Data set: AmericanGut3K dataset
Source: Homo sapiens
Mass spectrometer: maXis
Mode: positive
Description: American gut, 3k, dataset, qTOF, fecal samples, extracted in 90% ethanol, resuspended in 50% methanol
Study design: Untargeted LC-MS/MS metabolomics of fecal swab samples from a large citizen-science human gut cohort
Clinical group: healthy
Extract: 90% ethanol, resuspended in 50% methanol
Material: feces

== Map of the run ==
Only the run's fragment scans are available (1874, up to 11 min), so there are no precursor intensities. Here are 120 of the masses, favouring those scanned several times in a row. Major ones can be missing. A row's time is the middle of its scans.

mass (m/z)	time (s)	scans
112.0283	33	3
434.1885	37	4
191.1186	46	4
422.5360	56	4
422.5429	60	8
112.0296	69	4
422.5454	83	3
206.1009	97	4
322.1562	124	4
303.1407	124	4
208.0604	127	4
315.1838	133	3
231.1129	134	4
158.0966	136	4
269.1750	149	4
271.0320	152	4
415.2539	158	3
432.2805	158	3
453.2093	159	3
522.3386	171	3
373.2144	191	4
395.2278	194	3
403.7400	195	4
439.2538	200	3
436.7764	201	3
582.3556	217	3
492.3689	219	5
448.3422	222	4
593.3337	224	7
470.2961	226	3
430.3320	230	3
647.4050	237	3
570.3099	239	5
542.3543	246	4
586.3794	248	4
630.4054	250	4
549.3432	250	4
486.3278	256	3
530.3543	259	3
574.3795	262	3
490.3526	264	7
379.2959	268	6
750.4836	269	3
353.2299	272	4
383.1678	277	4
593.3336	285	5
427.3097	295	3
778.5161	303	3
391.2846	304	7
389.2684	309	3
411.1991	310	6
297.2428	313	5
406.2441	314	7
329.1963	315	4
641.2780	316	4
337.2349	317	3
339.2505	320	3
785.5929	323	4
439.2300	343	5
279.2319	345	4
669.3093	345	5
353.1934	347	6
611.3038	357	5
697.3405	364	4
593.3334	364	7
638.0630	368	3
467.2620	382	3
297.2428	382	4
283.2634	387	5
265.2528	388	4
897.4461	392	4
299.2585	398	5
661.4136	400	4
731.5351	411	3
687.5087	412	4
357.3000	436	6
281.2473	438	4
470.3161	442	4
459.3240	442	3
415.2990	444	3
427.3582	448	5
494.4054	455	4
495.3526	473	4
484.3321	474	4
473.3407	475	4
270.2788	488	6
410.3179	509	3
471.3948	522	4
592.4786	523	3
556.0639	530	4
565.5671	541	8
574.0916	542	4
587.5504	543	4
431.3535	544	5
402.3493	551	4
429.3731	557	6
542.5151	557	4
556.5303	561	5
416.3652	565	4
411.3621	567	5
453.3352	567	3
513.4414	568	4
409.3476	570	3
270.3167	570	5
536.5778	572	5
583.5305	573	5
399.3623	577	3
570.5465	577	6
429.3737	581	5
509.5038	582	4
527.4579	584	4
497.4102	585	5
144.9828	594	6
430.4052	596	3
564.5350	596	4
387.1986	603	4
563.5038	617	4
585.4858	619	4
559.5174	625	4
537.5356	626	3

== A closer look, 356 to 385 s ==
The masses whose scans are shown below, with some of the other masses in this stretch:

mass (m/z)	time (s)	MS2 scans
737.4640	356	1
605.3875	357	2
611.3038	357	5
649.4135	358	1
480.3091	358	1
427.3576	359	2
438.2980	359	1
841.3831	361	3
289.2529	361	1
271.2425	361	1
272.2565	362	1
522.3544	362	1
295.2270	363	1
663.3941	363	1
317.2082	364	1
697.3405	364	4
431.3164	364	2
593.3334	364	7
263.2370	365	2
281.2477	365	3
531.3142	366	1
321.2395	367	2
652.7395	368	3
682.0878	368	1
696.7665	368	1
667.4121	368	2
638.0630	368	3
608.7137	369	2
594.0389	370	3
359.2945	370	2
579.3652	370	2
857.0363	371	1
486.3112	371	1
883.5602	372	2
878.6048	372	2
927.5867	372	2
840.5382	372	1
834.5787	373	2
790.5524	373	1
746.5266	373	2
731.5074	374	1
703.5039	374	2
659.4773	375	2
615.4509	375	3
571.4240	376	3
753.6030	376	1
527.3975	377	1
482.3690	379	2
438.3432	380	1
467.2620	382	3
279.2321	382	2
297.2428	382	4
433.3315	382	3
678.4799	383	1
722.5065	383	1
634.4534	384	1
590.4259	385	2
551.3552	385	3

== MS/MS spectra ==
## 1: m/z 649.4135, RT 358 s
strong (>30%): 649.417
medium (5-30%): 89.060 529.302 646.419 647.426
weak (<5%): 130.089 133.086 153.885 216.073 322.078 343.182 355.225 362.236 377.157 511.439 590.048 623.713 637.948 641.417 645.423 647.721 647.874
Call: Composition C31H62NaO12+; not identified further. This ion alone may not settle the call.

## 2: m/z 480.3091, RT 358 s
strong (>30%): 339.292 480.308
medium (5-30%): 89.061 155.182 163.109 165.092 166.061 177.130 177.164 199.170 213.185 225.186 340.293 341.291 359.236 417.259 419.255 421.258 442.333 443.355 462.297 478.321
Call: Composition C23H47NO7P+; not identified further.

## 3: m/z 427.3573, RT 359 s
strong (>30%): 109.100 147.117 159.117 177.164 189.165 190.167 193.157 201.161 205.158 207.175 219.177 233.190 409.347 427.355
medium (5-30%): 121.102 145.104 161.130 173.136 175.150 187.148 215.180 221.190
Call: Composition C29H47O2+; not identified further. This scan alone may not settle the call.

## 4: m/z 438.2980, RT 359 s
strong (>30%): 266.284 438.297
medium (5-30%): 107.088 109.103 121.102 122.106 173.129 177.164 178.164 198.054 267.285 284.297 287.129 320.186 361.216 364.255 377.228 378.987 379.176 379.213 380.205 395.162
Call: Composition C21H45NO6P+; not identified further. This scan alone may not settle the call.

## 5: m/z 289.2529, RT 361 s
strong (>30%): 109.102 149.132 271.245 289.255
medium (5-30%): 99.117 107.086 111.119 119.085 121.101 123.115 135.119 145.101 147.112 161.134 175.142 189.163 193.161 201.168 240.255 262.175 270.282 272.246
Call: Fragments with one fitting formula: 145.101 C11H13+, 121.101 C9H13+, 119.085 C9H11+, 109.102 C8H13+, 99.117 C7H15+.

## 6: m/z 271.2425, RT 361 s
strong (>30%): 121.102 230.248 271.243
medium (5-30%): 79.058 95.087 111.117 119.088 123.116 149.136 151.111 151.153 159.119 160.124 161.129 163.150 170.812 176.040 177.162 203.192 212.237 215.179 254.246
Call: Composition C20H31+; not identified further. This scan alone may not settle the call. Some main peaks are unassigned, so the spectrum may be mixed.

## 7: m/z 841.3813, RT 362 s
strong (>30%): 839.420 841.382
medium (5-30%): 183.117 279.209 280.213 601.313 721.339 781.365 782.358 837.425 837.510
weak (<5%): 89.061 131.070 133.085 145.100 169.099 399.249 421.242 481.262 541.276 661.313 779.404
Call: Tentative composition C39H62NaO18+. This ion alone may not settle the call.

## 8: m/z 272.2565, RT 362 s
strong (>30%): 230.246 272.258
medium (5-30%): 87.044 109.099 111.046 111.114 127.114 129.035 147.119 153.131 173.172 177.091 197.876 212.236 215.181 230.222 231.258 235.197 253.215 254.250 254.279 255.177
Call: Precursor loses C2H2O to 230.246, C2H4O2 to 212.236.

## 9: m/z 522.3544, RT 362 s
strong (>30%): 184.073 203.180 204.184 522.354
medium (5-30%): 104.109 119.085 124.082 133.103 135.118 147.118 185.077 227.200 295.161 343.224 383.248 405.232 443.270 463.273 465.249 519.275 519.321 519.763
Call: Composition C26H53NO7P+; not identified further. This scan alone may not settle the call.

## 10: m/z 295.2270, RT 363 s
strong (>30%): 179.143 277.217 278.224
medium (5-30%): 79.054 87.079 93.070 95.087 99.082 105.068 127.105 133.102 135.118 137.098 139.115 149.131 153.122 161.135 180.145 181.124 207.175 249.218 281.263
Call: Likely formula C18H30O3 ([M+H]+, ion C18H31O3+). This scan alone may not settle the call.
Peak assignments:
- 79.054 = C6H7+
- 93.070 = C7H9+
- 133.102 = C10H13+
- 179.143 = C12H19O+
- 207.175 = C14H23O+ (C4H8O2 lost)
- 277.217 = C18H29O2+ (H2O lost)
- 278.224 = C18H30O2+•

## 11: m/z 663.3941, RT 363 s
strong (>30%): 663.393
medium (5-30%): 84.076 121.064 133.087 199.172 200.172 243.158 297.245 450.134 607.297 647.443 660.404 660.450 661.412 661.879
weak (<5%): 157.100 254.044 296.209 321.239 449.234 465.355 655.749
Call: Tentative composition C33H59O13+. This scan alone may not settle the call.

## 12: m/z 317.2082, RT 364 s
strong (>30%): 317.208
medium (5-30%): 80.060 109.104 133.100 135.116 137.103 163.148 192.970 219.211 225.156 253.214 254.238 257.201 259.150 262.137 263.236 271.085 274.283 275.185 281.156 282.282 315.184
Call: Elutes with scan 10, and together they fit one molecule, C18H30O3, as [M+H]+ there and [M+Na]+ here. The ion is then C18H30NaO3+.

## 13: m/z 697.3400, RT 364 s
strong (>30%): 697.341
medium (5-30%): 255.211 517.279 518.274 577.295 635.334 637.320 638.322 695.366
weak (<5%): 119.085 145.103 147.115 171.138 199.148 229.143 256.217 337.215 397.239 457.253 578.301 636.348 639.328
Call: Tentative composition C33H54NaO14+. This scan alone may not settle the call.
Peak assignments:
- 119.085 = C9H11+
- 171.138 = C10H19O2+
- 199.148 = C15H19+
- 255.211 = C19H27+
- 337.215 = C21H30NaO2+
- 517.279 = C27H42NaO8+
- 518.274 = C25H42O11+•
- 636.348 = C32H53NaO11+•
- 637.320 = C31H50NaO12+ (C2H4O2 lost)
- 697.341 = precursor

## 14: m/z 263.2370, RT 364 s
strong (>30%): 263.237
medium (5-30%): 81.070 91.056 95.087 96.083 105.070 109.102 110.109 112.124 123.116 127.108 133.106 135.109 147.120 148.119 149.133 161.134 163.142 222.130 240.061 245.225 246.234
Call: Composition C18H31O+; not identified further.

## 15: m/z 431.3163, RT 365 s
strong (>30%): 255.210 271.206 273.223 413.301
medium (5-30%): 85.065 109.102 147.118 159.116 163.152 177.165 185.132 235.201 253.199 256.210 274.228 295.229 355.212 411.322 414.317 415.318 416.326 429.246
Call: Fragments with one fitting formula: 109.102 C8H13+, 85.065 C5H9O+.

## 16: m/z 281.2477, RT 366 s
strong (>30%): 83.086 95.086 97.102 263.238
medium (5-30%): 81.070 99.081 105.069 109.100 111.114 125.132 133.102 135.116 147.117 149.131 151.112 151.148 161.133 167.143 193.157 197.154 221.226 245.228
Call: Likely formula C18H32O2 ([M+H]+, ion C18H33O2+).
Peak assignments:
- 81.070 = C6H9+
- 83.086 = C6H11+
- 95.086 = C7H11+
- 97.102 = C7H13+
- 99.081 = C6H11O+
- 105.069 = C8H9+
- 125.132 = C9H17+
- 147.117 = C11H15+
- 151.112 = C10H15O+
- 151.148 = C11H19+
- 167.143 = C11H19O+
- 197.154 = C12H21O2+ (C6H12 lost)
- 221.226 = C16H29+ (C2H4O2 lost)
- 263.238 = C18H31O+ (H2O lost)

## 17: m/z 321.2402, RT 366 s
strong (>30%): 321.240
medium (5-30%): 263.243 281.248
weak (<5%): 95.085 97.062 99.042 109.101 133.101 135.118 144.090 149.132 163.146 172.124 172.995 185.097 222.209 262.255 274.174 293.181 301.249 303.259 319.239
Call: Composition C18H34NaO3+; not identified further. This ion alone may not settle the call.

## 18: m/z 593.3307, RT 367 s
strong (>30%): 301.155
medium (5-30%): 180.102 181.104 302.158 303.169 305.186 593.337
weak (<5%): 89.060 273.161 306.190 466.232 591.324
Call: Likely formula C33H44N4O6 ([M+H]+, ion C33H45N4O6+). Likely class: Tetrapyrroles and derivatives.
Peak assignments:
- 180.102 = C10H14NO2+
- 301.155 = C17H21N2O3+
- 305.186 = C17H25N2O3+
- 593.337 = precursor
Ranked candidates for C33H44N4O6 [M+H]+:
- 0.45 Urobilinogen, CCC1=C(C)C(Cc2[nH]c(Cc3[nH]c(CC4NC(=O)C(C)=C4CC)c(C)c3CCC(=O)O)c(CCC(=O)O)c2C)NC1=O
- 0.55 something else

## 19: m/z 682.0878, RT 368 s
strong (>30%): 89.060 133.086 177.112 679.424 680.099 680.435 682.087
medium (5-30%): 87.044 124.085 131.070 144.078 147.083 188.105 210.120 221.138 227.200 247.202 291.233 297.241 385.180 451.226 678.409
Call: Fragments with one fitting formula: 133.086 C6H13O3+, 89.060 C4H9O2+. Possible markers: 133.086 (polyethylene glycol unit), 89.060 (polyethylene glycol unit).

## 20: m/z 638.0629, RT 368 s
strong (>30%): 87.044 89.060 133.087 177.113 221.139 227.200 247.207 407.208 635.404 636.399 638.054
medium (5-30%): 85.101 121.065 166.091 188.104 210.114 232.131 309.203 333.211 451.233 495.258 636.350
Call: Fragments with one fitting formula: 121.065 C8H9O+, 87.044 C4H7O2+, 85.101 C6H13+.

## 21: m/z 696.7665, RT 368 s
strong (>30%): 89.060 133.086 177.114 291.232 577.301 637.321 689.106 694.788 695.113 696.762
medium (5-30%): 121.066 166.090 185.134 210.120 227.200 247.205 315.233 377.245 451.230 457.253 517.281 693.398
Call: Fragments with one fitting formula: 133.086 C6H13O3+, 89.060 C4H9O2+. Possible markers: 133.086 (polyethylene glycol unit), 89.060 (polyethylene glycol unit).

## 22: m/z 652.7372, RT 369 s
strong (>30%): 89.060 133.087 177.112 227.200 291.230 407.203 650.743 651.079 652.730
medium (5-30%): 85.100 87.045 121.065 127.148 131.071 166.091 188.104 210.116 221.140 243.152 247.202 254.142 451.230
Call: Fragments with one fitting formula: 133.087 C6H13O3+, 127.148 C9H19+, 121.065 C8H9O+, 89.060 C4H9O2+. Possible markers: 133.087 (polyethylene glycol unit), 89.060 (polyethylene glycol unit).

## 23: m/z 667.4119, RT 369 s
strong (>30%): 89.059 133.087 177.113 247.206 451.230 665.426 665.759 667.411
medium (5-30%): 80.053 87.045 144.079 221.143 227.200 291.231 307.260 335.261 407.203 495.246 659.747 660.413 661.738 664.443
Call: Fragments with one fitting formula: 133.087 C6H13O3+, 89.059 C4H9O2+, 87.045 C4H7O2+. Possible markers: 133.087 (polyethylene glycol unit), 89.059 (polyethylene glycol unit).

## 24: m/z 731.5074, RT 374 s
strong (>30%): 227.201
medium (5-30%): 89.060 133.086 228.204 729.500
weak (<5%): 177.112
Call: Fragments with one fitting formula: 133.086 C6H13O3+, 89.060 C4H9O2+. Formula candidates: C36H76O12P+ 0.39; C41H72NaO9+ 0.21; C43H71O9+ 0.09.

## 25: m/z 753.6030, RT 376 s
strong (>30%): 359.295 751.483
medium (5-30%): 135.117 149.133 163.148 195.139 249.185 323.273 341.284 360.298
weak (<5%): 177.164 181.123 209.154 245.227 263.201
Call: Composition C48H81O6+; not identified further.
Peak assignments:
- 135.117 = C10H15+
- 149.133 = C11H17+
- 163.148 = C12H19+
- 177.164 = C13H21+
- 181.123 = C11H17O2+
- 195.139 = C12H19O2+
- 249.185 = C16H25O2+
- 263.201 = C17H27O2+
- 323.273 = C24H35+
- 341.284 = C24H37O+
- 359.295 = C24H39O2+

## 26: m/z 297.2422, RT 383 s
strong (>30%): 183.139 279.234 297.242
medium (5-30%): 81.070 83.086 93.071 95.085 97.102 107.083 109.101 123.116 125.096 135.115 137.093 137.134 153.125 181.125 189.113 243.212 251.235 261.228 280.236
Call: Likely formula C18H32O3 ([M+H]+, ion C18H33O3+).

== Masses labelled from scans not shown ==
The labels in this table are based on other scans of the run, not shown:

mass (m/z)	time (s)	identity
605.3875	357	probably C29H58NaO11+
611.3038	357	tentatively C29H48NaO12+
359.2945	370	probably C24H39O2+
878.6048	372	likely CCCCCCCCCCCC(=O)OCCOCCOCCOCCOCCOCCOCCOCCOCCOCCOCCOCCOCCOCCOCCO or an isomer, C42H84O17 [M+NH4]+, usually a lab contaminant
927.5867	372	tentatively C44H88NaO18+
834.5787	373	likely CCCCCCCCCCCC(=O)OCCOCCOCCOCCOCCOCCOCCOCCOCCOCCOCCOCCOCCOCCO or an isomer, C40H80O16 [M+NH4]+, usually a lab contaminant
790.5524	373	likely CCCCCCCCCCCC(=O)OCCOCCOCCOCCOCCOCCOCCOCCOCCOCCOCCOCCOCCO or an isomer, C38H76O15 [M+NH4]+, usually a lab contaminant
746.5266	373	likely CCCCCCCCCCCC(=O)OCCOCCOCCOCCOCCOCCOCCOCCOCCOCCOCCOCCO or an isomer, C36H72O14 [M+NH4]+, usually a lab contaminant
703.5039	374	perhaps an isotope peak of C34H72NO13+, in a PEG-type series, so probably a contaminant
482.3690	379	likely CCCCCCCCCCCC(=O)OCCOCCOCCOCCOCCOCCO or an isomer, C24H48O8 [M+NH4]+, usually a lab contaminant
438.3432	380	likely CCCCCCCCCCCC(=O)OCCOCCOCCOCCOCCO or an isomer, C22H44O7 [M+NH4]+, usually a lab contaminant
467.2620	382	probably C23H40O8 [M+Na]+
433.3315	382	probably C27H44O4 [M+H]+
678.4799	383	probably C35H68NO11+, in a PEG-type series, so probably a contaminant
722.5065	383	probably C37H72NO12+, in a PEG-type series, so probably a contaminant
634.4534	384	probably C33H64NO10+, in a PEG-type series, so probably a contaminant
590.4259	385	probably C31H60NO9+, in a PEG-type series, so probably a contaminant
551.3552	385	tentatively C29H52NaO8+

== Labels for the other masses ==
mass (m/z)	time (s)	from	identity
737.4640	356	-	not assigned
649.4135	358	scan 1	probably C31H62NaO12+
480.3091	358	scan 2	probably C23H47NO7P+
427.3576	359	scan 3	probably C29H47O2+
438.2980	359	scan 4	probably C21H45NO6P+
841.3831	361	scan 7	tentatively C39H62NaO18+
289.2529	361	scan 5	not assigned
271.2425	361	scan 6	probably C20H31+ (the spectrum may be mixed)
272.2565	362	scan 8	not assigned
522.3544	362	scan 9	probably C26H53NO7P+
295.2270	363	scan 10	probably C18H30O3 [M+H]+
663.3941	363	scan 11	tentatively C33H59O13+
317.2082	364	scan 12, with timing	probably [M+Na]+ of the molecule that gives 295.2270 (C18H30O3)
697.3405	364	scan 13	tentatively C33H54NaO14+
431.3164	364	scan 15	not assigned
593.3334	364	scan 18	probably C33H44N4O6 [M+H]+
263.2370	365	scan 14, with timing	probably [M+H-H2O]+ of the molecule that gives 281.2477 (C18H32O2)
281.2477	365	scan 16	probably C18H32O2 [M+H]+
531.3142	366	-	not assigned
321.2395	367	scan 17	probably C18H34NaO3+
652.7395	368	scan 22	not assigned
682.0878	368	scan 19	not assigned
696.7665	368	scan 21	not assigned
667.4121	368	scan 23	not assigned
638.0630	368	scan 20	not assigned
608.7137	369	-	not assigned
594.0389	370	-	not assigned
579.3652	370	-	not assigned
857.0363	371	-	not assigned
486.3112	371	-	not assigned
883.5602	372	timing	probably [M+Na]+ of the molecule that gives 878.6048 (C42H84O17), usually a lab contaminant
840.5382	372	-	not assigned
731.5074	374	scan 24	not assigned
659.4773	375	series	probably a PEG-type polymer or detergent, one of a series with steps of C2H4O
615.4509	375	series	probably a PEG-type polymer or detergent, one of a series with steps of C2H4O
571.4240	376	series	probably a PEG-type polymer or detergent, one of a series with steps of C2H4O
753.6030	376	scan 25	C48H81O6+
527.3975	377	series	probably a PEG-type polymer or detergent, one of a series with steps of C2H4O
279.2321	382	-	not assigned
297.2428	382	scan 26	probably C18H32O3 [M+H]+

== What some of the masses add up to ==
- At 363 s, 2 masses probably come from one molecule, C18H30O3: 295.2270 [M+H]+ and 317.2082 [M+Na]+.
- At 365 s, 2 masses probably come from one molecule, C18H32O2: 281.2477 [M+H]+ and 263.2370 [M+H-H2O]+.
- At 372 s, 2 masses probably come from one molecule, likely CCCCCCCCCCCC(=O)OCCOCCOCCOCCOCCOCCOCCOCCOCCOCCOCCOCCOCCOCCOCCO or an isomer (C42H84O17), usually a lab contaminant: 878.6048 [M+NH4]+ and 883.5602 [M+Na]+.